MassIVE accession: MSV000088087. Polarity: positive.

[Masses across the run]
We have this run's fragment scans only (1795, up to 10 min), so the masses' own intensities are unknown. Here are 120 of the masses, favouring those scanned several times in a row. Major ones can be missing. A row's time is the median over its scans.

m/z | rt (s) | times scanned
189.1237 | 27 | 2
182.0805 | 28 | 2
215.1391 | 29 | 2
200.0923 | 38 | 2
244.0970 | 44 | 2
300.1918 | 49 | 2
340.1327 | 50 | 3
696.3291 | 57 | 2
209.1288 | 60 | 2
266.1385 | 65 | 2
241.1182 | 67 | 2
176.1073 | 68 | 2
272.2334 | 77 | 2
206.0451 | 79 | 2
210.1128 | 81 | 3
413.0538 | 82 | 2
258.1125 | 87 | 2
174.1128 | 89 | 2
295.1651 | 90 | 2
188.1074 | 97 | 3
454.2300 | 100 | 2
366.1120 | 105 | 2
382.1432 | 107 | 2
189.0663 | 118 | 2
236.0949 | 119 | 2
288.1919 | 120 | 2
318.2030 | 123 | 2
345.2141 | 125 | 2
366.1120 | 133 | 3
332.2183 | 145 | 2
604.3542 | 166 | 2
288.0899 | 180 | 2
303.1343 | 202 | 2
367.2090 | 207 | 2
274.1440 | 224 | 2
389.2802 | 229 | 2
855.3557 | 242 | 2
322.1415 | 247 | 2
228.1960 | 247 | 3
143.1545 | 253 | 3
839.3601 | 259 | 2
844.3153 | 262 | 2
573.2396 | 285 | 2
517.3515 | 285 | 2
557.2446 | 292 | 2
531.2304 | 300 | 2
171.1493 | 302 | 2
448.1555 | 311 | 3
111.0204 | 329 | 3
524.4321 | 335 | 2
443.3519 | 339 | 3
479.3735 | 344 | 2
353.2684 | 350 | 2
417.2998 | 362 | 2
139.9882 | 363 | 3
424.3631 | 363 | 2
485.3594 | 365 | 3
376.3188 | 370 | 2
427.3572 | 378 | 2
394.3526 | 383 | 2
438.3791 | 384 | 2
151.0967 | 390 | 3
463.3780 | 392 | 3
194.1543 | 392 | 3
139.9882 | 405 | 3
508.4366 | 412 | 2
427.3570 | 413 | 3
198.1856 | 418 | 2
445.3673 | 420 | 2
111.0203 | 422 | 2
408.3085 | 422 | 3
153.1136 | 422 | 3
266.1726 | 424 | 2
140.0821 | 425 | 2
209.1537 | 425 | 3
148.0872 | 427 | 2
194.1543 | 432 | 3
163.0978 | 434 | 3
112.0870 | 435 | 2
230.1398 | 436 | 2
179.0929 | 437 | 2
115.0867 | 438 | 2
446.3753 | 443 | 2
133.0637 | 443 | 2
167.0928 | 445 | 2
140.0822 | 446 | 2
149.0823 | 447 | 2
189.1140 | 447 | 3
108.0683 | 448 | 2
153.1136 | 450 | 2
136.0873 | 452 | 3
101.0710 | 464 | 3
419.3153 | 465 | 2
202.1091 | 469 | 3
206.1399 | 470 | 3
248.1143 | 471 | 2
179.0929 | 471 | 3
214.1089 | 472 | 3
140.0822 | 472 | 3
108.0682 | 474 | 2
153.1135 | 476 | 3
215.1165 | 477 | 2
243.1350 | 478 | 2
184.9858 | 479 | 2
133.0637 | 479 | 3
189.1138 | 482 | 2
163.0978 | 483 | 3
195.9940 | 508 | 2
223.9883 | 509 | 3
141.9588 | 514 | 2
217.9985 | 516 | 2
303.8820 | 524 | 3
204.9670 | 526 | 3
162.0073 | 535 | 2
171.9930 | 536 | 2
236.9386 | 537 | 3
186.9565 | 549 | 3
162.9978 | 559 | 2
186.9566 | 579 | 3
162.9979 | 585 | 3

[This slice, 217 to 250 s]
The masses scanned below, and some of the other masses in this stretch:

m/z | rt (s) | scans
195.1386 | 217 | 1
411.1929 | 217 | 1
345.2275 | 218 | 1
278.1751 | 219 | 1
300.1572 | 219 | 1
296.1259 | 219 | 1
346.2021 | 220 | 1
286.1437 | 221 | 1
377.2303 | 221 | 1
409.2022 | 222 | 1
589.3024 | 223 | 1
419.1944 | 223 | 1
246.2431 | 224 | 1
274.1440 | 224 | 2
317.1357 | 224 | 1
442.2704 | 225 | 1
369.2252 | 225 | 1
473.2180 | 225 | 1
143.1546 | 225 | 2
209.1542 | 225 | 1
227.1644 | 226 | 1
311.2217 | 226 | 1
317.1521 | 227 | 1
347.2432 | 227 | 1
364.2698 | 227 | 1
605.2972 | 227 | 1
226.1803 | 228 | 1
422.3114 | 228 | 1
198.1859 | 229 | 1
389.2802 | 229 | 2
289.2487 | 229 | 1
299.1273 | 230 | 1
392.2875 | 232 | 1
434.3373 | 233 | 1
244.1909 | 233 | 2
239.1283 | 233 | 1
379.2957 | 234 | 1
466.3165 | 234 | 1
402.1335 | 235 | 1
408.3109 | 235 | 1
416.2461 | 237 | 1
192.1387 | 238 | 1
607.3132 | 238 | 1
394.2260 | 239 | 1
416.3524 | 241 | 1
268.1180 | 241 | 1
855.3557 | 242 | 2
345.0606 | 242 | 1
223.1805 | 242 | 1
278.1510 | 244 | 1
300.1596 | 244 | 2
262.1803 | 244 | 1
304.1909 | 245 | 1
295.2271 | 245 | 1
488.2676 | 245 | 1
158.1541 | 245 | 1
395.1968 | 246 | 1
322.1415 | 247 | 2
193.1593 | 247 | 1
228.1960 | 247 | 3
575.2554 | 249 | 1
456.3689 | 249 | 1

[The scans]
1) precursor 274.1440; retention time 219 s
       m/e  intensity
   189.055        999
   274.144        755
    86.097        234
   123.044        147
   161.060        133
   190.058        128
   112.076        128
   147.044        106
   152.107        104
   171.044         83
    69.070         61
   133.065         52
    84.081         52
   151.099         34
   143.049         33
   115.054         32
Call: Composition C16H20NO3+; not identified further.
Peak formulas, by exact mass:
- 274.144: precursor
- 189.055: C11H9O3+
- 171.044: C11H7O2+
- 161.060: C10H9O2+
- 152.107: C9H14NO+
- 147.044: C9H7O2+
- 133.065: C9H9O+
- 123.044: C7H7O2+
- 112.076: C6H10NO+
- 86.097: C5H12N+
- 84.081: C5H10N+
- 69.070: C5H9+

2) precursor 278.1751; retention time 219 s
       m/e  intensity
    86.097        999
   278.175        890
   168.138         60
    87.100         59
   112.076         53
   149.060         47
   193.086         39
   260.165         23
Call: Composition C16H24NO3+; not identified further. Likely class: Piperidines.
Peak formulas, by exact mass:
- 278.175: precursor
- 168.138: C10H18NO+
- 149.060: C9H9O2+
- 112.076: C6H10NO+
- 86.097: C5H12N+

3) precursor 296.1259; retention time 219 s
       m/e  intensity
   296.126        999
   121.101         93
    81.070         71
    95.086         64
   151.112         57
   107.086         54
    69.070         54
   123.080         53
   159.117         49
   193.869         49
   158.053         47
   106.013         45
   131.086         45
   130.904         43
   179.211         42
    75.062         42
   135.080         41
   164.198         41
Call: Best ion formula, uncertain: C16H19NNaO3+. This ion alone may not settle the call.
Peak formulas, by exact mass:
- 296.126: precursor
- 159.117: C12H15+
- 151.112: C10H15O+
- 135.080: C9H11O+
- 131.086: C10H11+
- 123.080: C8H11O+
- 121.101: C9H13+
- 107.086: C8H11+
- 95.086: C7H11+
- 81.070: C6H9+
- 69.070: C5H9+

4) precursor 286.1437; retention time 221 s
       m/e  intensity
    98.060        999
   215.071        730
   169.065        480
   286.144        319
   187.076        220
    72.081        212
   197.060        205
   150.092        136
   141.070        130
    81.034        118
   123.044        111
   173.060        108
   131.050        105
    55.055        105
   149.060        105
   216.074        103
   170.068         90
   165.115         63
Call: Composition C17H20NO3+; not identified further.
Peak formulas, by exact mass:
- 286.144: precursor
- 215.071: C13H11O3+
- 197.060: C13H9O2+
- 187.076: C12H11O2+
- 173.060: C11H9O2+
- 169.065: C12H9O+
- 150.092: C9H12NO+
- 149.060: C9H9O2+
- 141.070: C11H9+
- 131.050: C9H7O+
- 123.044: C7H7O2+
- 98.060: C5H8NO+
- 81.034: C5H5O+
- 72.081: C4H10N+
- 55.055: C4H7+

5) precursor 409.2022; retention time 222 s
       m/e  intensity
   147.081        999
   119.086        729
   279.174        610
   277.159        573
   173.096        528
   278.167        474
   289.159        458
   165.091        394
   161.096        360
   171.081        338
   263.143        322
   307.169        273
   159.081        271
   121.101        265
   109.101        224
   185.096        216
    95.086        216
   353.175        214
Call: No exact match. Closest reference: Dexamethasone, CC1CC2C3CC=C4CC(=O)C=CC4(C)C3(F)C(O)CC2(C)C1(O)C(=O)CO ([M+H]+ 393.2072), shifted by +15.9949 (+O). Likely C22H29FO6, observed as [M+H]+. Treat the relationship as a lead only.
Peak formulas, by exact mass:
- 353.175: C22H25O4+
- 307.169: C21H23O2+
- 279.174: C20H23O+
- 278.167: C20H22O+•
- 277.159: C20H21O+
- 263.143: C19H19O+
- 185.096: C13H13O+
- 173.096: C12H13O+
- 171.081: C12H11O+
- 165.091: C10H13O2+
- 161.096: C11H13O+
- 159.081: C11H11O+
- 147.081: C10H11O+
- 121.101: C9H13+
- 119.086: C9H11+
- 109.101: C8H13+
- 95.086: C7H11+

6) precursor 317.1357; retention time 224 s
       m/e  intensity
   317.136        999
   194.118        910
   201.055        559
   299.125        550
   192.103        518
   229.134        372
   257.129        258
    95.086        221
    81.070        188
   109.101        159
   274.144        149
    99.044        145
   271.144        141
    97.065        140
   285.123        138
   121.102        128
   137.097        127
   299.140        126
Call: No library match. No formula scored well. Mass differences fit H2O to 299.125. Small ions: 137.097 C9H13O+, 121.102 C9H13+, 109.101 C8H13+, 99.044 C5H7O2+, 97.065 C6H9O+, 95.086 C7H11+, 81.070 C6H9+.

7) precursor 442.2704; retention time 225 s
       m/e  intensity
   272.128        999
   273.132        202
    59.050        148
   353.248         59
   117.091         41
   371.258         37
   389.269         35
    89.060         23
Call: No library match. Formula candidates: C25H36N3O4+ 0.42. Small ions: 59.050 C3H7O+.

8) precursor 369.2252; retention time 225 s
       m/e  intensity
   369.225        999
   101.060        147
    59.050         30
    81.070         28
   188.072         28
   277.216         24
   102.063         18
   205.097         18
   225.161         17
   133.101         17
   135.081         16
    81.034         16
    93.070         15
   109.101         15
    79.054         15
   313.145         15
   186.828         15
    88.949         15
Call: Likely formula C18H34O6 ([M+Na]+, ion C18H34NaO6+). This ion alone may not settle the call.
Peak formulas, by exact mass:
- 369.225: precursor
- 277.216: C18H29O2+
- 135.081: C9H11O+
- 133.101: C10H13+
- 109.101: C8H13+
- 101.060: C5H9O2+
- 93.070: C7H9+
- 81.070: C6H9+
- 81.034: C5H5O+
- 79.054: C6H7+
- 59.050: C3H7O+

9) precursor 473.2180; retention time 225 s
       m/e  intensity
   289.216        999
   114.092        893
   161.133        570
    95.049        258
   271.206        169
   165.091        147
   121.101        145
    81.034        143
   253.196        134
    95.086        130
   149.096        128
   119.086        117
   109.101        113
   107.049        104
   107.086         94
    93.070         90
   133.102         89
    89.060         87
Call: Likely formula C26H32O8 ([M+H]+, ion C26H33O8+). This scan alone may not settle the call.
Ranked candidates for C26H32O8 [M+H]+:
- deoxylimonoic acid, CC1=C2CC(=O)OC(c3ccoc3)C2(C)CCC1C12COC(=O)CC1OC(C)(C)C2CC(=O)O, p=0.21
- C=C1C2CCC3(C)C(c4ccoc4)OC(=O)CC13OC1CC(=O)OC(C)(C)C(C(=O)OC)C12C, p=0.05
- CC1(C)OC2CC(=O)OCC23C1CC(=O)C1(C)C3CCC2(C)C(c3ccoc3)OC(=O)CC21O, p=0.03
- C=C1C2CCC3(C)C(c4ccoc4)OC(=O)CC13OC1CC(=O)C(C)(C)C(C(O)C(=O)O)C12C, p=0.03
- something else, p=0.68
Peak formulas, by exact mass:
- 289.216: C19H29O2+
- 271.206: C19H27O+
- 253.196: C19H25+
- 165.091: C10H13O2+
- 161.133: C12H17+
- 149.096: C10H13O+
- 133.102: C10H13+
- 121.101: C9H13+
- 119.086: C9H11+
- 109.101: C8H13+
- 107.086: C8H11+
- 107.049: C7H7O+
- 95.086: C7H11+
- 95.049: C6H7O+
- 93.070: C7H9+
- 89.060: C4H9O2+
- 81.034: C5H5O+

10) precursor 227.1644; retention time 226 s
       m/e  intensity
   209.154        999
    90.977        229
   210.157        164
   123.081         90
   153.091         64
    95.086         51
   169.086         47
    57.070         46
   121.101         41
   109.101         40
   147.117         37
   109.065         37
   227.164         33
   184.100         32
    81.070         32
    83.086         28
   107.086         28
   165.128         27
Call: Composition C13H23O3+; not identified further.
Peak formulas, by exact mass:
- 227.164: precursor
- 209.154: C13H21O2+
- 169.086: C9H13O3+
- 153.091: C9H13O2+
- 123.081: C8H11O+
- 121.101: C9H13+
- 109.101: C8H13+
- 95.086: C7H11+
- 57.070: C4H9+

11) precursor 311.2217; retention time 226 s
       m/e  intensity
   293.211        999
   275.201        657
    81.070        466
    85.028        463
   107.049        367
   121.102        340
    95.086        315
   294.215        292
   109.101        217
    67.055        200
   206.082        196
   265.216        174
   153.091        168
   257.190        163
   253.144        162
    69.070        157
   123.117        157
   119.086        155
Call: Composition C18H31O4+; not identified further.
Peak formulas, by exact mass:
- 293.211: C18H29O3+
- 275.201: C18H27O2+
- 265.216: C17H29O2+
- 257.190: C18H25O+
- 253.144: C14H21O4+
- 153.091: C9H13O2+
- 123.117: C9H15+
- 121.102: C9H13+
- 119.086: C9H11+
- 109.101: C8H13+
- 107.049: C7H7O+
- 95.086: C7H11+
- 85.028: C4H5O2+
- 81.070: C6H9+
- 69.070: C5H9+
- 67.055: C5H7+

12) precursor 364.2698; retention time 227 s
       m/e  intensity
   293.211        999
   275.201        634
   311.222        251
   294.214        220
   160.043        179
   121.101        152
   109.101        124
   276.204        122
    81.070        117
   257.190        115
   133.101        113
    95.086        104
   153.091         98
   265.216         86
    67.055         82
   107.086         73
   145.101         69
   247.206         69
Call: Elutes with scan 8, and together they fit one molecule, C18H34O6, as [M+Na]+ there and [M+NH4]+ here. So this ion is probably C18H38NO6+.
Ranked candidates for C18H34O6 [M+NH4]+:
- Phloionic acid, O=C(O)CCCCCCCC(O)C(O)CCCCCCCC(=O)O, p=0.46
- something else, p=0.54
Peak formulas, by exact mass:
- 311.222: C18H31O4+
- 293.211: C18H29O3+
- 275.201: C18H27O2+
- 265.216: C17H29O2+
- 247.206: C17H27O+
- 153.091: C9H13O2+
- 145.101: C11H13+
- 133.101: C10H13+
- 121.101: C9H13+
- 109.101: C8H13+
- 107.086: C8H11+
- 95.086: C7H11+
- 81.070: C6H9+
- 67.055: C5H7+

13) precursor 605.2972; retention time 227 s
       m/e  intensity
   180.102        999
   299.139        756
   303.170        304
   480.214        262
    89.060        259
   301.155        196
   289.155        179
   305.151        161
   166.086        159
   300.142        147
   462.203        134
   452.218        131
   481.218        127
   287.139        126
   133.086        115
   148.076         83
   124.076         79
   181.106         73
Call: Likely formula C33H40N4O7 ([M+H]+, ion C33H41N4O7+). Likely class: Tetrapyrroles and derivatives.
Peak formulas, by exact mass:
- 480.214: C26H30N3O6+
- 462.203: C26H28N3O5+
- 452.218: C25H30N3O5+
- 305.151: C16H21N2O4+
- 303.170: C17H23N2O3+
- 301.155: C17H21N2O3+
- 299.139: C17H19N2O3+
- 289.155: C16H21N2O3+
- 287.139: C16H19N2O3+
- 180.102: C10H14NO2+
- 166.086: C9H12NO2+
- 148.076: C9H10NO+
- 124.076: C7H10NO+

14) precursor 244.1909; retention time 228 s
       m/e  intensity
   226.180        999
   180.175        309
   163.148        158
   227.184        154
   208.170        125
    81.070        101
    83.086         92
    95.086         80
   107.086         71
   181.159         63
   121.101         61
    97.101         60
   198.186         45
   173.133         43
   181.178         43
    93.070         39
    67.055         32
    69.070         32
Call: Likely formula C13H25NO3 ([M+H]+, ion C13H26NO3+). Likely class: Fatty Acyls.
Ranked candidates for C13H25NO3 [M+H]+:
- 13-amino-13-oxotridecanoic acid, NC(=O)CCCCCCCCCCCC(=O)O (in silico), p=0.21
- something else, p=0.79
Peak formulas, by exact mass:
- 226.180: C13H24NO2+
- 208.170: C13H22NO+
- 198.186: C12H24NO+
- 181.159: C12H21O+
- 180.175: C12H22N+
- 173.133: C13H17+
- 163.148: C12H19+
- 121.101: C9H13+
- 107.086: C8H11+
- 97.101: C7H13+
- 95.086: C7H11+
- 83.086: C6H11+
- 81.070: C6H9+

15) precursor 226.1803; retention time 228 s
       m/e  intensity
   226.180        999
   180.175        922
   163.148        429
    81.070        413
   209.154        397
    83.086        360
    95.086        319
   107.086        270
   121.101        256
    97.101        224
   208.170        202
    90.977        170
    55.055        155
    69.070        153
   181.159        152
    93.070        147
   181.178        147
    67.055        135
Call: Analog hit: FA 13:1;O2 | [M+H-H2O]+ | delta -0.9840 | +HN -O. Ion formula C13H24NO2+. Treat the relationship as a lead only.
Peak formulas, by exact mass:
- 226.180: precursor
- 181.159: C12H21O+
- 180.175: C12H22N+
- 163.148: C12H19+
- 121.101: C9H13+
- 107.086: C8H11+
- 97.101: C7H13+
- 95.086: C7H11+
- 93.070: C7H9+
- 83.086: C6H11+
- 81.070: C6H9+
- 69.070: C5H9+
- 67.055: C5H7+
- 55.055: C4H7+

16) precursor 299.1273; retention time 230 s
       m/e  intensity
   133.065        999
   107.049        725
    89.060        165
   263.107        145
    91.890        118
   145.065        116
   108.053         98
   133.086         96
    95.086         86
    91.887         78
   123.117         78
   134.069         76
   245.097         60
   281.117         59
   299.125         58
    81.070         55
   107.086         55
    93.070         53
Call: Tentative: Enterolactone (C18H18O4, [M+H]+), O=C1OCC(Cc2cccc(O)c2)C1Cc1cccc(O)c1, or a close isomer.
Peak formulas, by exact mass:
- 299.125: precursor
- 281.117: C18H17O3+
- 263.107: C18H15O2+
- 245.097: C18H13O+
- 145.065: C10H9O+
- 133.065: C9H9O+
- 107.049: C7H7O+

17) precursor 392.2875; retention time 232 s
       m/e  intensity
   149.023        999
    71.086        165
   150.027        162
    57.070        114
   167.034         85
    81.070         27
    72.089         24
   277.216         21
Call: [M+H]+ of C24H38O4; probably 12-Ketolithocholic acid, CC(CCC(=O)O)C1CCC2C3CCC4CC(O)CCC4(C)C3CC(=O)C12C or a near isomer. What was isolated is the M+1 isotope of that ion.

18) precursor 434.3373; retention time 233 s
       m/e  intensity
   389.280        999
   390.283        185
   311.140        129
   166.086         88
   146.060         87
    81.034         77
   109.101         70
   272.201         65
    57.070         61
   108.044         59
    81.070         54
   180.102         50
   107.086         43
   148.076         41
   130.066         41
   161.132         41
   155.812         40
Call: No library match. Formula candidates: C25H44N3O3+ 0.61. The first would be C25H43N3O3 as [M+H]+. If C25H44N3O3+: assigned product ions: 389.280 C23H37N2O3+, 272.201 C18H26NO+, 180.102 C10H14NO2+, 166.086 C9H12NO2+, 161.132 C12H17+, 148.076 C9H10NO+, 146.060 C9H8NO+, 130.066 C9H8N+, 109.101 C8H13+, 108.044 C6H6NO+, 107.086 C8H11+, 81.070 C6H9+, 81.034 C5H5O+, 57.070 C4H9+. Mass differences fit C2H7N to 389.280.

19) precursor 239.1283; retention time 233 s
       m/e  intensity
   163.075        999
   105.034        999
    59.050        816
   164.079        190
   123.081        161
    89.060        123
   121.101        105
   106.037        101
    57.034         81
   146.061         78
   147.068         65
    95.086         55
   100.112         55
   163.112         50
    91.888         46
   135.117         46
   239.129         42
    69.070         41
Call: Likely formula C13H18O4 ([M+H]+, ion C13H19O4+).
Ranked candidates for C13H18O4 [M+H]+:
- 2-[2-(2-methoxyethoxy)ethoxy]-1-phenylethanone, COCCOCCOCC(=O)c1ccccc1, p=0.14
- 1-(2-hydroxypropoxy)propan-2-yl benzoate, CC(O)COCC(C)OC(=O)c1ccccc1, p=0.09
- something else, p=0.77
Peak formulas, by exact mass:
- 239.129: precursor
- 163.112: C11H15O+
- 163.075: C10H11O2+
- 135.117: C10H15+
- 123.081: C8H11O+
- 121.101: C9H13+
- 105.034: C7H5O+
- 95.086: C7H11+
- 89.060: C4H9O2+
- 69.070: C5H9+
- 59.050: C3H7O+
- 57.034: C3H5O+

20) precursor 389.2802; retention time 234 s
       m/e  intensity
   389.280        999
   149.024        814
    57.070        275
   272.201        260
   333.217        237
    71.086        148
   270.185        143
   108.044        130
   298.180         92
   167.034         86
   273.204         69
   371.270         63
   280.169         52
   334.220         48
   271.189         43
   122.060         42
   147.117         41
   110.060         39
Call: Composition C23H37N2O3+; not identified further. Likely class: Steroids and steroid derivatives.
Peak formulas, by exact mass:
- 389.280: precursor
- 371.270: C23H35N2O2+
- 333.217: C19H29N2O3+
- 272.201: C18H26NO+
- 270.185: C18H24NO+
- 149.024: C8H5O3+
- 147.117: C11H15+
- 122.060: C7H8NO+
- 110.060: C6H8NO+
- 108.044: C6H6NO+
- 71.086: C5H11+
- 57.070: C4H9+

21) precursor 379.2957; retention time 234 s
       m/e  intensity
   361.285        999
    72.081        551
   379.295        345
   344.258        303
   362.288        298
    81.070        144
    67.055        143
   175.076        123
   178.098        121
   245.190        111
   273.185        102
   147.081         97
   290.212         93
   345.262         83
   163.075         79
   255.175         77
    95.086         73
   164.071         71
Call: Likely formula C22H38N2O3 ([M+H]+, ion C22H39N2O3+).
Peak formulas, by exact mass:
- 379.295: precursor
- 361.285: C22H37N2O2+
- 344.258: C22H34NO2+
- 290.212: C18H28NO2+
- 245.190: C17H25O+
- 175.076: C11H11O2+
- 164.071: C9H10NO2+
- 163.075: C10H11O2+
- 147.081: C10H11O+
- 95.086: C7H11+
- 81.070: C6H9+
- 72.081: C4H10N+
- 67.055: C5H7+

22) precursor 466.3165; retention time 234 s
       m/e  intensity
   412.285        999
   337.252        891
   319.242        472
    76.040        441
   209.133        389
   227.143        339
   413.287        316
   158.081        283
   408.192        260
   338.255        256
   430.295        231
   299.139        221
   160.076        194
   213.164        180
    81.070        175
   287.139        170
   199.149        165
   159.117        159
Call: Level 3: C26H43NO6 | [M+H]+ | glycocholic acid or isomer | CC(CCC(O)=NCC(=O)O)C1CCC2C3C(O)CC4CC(O)CCC4(C)C3CC(O)C12C. Belongs to Lipids and lipid-like molecules / Steroids and steroid derivatives.
Peak formulas, by exact mass:
- 430.295: C26H40NO4+
- 412.285: C26H38NO3+
- 337.252: C24H33O+
- 319.242: C24H31+
- 227.143: C16H19O+
- 213.164: C16H21+
- 209.133: C16H17+
- 199.149: C15H19+
- 159.117: C12H15+
- 158.081: C7H12NO3+
- 81.070: C6H9+
- 76.040: C2H6NO2+

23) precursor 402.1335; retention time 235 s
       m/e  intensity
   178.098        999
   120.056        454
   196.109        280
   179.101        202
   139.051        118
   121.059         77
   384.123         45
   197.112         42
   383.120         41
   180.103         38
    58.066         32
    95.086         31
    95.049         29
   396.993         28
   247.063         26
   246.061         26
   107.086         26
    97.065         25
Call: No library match. Formula candidates: C16H22ClFN5O4+ 0.69. The first would be C16H21ClFN5O4 as [M+H]+. If C16H22ClFN5O4+: assigned ions: 384.123 C16H20ClFN5O3+, 178.098 C9H12N3O+, 120.056 C6H6N3+.

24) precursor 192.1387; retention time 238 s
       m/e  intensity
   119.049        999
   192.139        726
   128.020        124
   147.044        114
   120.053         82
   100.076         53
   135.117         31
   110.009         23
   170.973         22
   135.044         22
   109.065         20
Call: Composition C12H18NO+; not identified further. Likely class: Benzene and substituted derivatives.
Peak formulas, by exact mass:
- 192.139: precursor
- 119.049: C8H7O+
- 100.076: C5H10NO+

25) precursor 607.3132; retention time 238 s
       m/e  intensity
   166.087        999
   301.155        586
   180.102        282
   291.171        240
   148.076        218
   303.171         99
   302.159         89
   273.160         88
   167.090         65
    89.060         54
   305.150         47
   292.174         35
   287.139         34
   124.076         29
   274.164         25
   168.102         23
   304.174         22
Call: Composition C33H43N4O7+; not identified further. Likely class: Tetrapyrroles and derivatives.
Peak formulas, by exact mass:
- 305.150: C16H21N2O4+
- 303.171: C17H23N2O3+
- 301.155: C17H21N2O3+
- 291.171: C16H23N2O3+
- 273.160: C16H21N2O2+
- 180.102: C10H14NO2+
- 166.087: C9H12NO2+
- 148.076: C9H10NO+

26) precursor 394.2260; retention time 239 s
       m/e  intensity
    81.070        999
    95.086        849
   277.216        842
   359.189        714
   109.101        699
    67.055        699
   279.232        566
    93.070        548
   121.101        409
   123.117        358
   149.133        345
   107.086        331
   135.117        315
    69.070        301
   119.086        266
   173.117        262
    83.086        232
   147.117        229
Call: Likely formula C18H32O6S ([M+NH4]+, ion C18H36NO6S+). Likely class: Fatty Acyls.
Peak formulas, by exact mass:
- 359.189: C18H31O5S+
- 173.117: C9H17O3+
- 149.133: C11H17+
- 147.117: C11H15+
- 135.117: C10H15+
- 123.117: C9H15+
- 121.101: C9H13+
- 119.086: C9H11+
- 109.101: C8H13+
- 107.086: C8H11+
- 95.086: C7H11+
- 93.070: C7H9+
- 83.086: C6H11+
- 81.070: C6H9+
- 69.070: C5H9+
- 67.055: C5H7+

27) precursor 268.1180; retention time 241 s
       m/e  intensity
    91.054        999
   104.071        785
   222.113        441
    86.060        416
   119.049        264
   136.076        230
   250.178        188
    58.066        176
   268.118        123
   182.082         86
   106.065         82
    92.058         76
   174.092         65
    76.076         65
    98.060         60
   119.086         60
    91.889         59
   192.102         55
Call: Likely formula C13H17NO5 ([M+H]+, ion C13H18NO5+).
Peak formulas, by exact mass:
- 268.118: precursor
- 222.113: C12H16NO3+
- 192.102: C11H14NO2+
- 182.082: C9H12NO3+
- 174.092: C11H12NO+
- 136.076: C8H10NO+
- 119.086: C9H11+
- 119.049: C8H7O+
- 106.065: C7H8N+
- 104.071: C4H10NO2+
- 98.060: C5H8NO+
- 91.054: C7H7+
- 86.060: C4H8NO+
- 76.076: C3H10NO+
- 58.066: C3H8N+

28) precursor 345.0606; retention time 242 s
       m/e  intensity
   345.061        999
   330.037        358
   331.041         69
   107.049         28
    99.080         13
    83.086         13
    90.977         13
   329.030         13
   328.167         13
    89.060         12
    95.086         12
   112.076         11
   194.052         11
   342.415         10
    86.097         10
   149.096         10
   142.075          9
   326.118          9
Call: Likely formula C17H12O8 ([M+H]+, ion C17H13O8+). Likely class: Flavonoids.
Peak formulas, by exact mass:
- 345.061: precursor
- 330.037: C16H10O8+•
- 107.049: C7H7O+

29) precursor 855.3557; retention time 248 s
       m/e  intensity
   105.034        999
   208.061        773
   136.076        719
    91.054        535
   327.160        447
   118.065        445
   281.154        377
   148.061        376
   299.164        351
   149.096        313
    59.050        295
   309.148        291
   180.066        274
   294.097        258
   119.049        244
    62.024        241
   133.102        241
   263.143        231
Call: Best ion formula, uncertain: C46H56NaO14+. This ion alone may not settle the call.
Peak formulas, by exact mass:
- 327.160: C20H23O4+
- 309.148: C20H21O3+
- 299.164: C19H23O3+
- 281.154: C19H21O2+
- 263.143: C19H19O+
- 149.096: C10H13O+
- 133.102: C10H13+
- 119.049: C8H7O+
- 105.034: C7H5O+
- 91.054: C7H7+
- 59.050: C3H7O+

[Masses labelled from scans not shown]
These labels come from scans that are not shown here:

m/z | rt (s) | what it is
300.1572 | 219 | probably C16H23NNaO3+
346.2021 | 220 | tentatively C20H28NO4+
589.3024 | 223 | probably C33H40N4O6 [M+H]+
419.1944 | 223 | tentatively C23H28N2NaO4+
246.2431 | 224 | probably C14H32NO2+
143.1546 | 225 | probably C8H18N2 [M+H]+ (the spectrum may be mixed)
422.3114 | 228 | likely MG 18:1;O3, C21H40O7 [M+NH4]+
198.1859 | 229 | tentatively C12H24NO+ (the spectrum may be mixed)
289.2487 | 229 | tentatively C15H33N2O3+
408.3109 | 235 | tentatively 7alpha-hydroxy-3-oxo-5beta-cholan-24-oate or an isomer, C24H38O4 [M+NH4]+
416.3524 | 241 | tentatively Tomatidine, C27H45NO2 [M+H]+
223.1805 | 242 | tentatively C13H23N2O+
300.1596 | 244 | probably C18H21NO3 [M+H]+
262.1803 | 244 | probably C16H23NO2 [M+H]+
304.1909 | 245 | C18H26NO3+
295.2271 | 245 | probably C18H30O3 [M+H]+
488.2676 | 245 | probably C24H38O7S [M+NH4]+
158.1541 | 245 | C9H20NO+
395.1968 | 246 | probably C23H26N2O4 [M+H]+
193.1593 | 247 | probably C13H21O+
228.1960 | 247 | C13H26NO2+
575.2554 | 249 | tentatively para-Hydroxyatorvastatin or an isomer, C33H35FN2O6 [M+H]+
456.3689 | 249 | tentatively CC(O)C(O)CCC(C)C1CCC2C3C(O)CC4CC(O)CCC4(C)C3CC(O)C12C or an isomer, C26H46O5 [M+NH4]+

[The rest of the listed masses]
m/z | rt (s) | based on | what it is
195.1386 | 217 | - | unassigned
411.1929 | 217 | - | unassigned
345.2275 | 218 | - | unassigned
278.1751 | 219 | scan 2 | C16H24NO3+
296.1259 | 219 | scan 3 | tentatively C16H19NNaO3+
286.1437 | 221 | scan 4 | C17H20NO3+
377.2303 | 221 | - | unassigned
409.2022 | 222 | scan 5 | probably C22H29FO6 [M+H]+
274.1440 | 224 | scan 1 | C16H20NO3+
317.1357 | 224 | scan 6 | unassigned
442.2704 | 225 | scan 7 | unassigned
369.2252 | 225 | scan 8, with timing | probably [M+Na]+ of the molecule that gives 364.2698 (C18H34O6)
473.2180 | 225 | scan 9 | probably C26H32O8 [M+H]+
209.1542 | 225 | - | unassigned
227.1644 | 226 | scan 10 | C13H23O3+
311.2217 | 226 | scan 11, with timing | probably [M+H-2H2O]+ of the molecule that gives 364.2698 (C18H34O6)
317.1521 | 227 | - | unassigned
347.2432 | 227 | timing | probably [M+H]+ of the molecule that gives 364.2698 (C18H34O6)
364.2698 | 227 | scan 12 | probably C18H34O6 [M+NH4]+
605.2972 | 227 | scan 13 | probably C33H40N4O7 [M+H]+
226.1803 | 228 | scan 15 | C13H24NO2+
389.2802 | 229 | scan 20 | C23H37N2O3+
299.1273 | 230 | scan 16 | tentatively Enterolactone or an isomer, C18H18O4 [M+H]+
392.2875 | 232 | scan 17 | perhaps an isotope peak of C24H39O4+
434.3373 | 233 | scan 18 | unassigned
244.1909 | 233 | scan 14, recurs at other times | probably C13H25NO3 [M+H]+ (perhaps background, or a peak's tail)
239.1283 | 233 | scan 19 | probably C13H18O4 [M+H]+
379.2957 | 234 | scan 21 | probably C22H38N2O3 [M+H]+
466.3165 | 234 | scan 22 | tentatively glycocholic acid or an isomer, C26H43NO6 [M+H]+
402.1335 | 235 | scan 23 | unassigned
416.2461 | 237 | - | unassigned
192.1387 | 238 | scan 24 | C12H18NO+
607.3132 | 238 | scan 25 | C33H43N4O7+
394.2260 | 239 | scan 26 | probably C18H32O6S [M+NH4]+
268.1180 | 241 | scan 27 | probably C13H17NO5 [M+H]+
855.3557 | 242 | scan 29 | tentatively C46H56NaO14+
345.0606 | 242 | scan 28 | probably C17H12O8 [M+H]+
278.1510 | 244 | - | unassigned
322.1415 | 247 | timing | probably [M+Na]+ of the molecule that gives 300.1596 (C18H21NO3)

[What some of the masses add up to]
- At 227 s, 4 masses probably come from one molecule, C18H34O6: 364.2698 [M+NH4]+, 347.2432 [M+H]+, 369.2252 [M+Na]+ and 311.2217 [M+H-2H2O]+.
- At 244 s, 2 masses probably come from one molecule, C18H21NO3: 300.1596 [M+H]+ and 322.1415 [M+Na]+.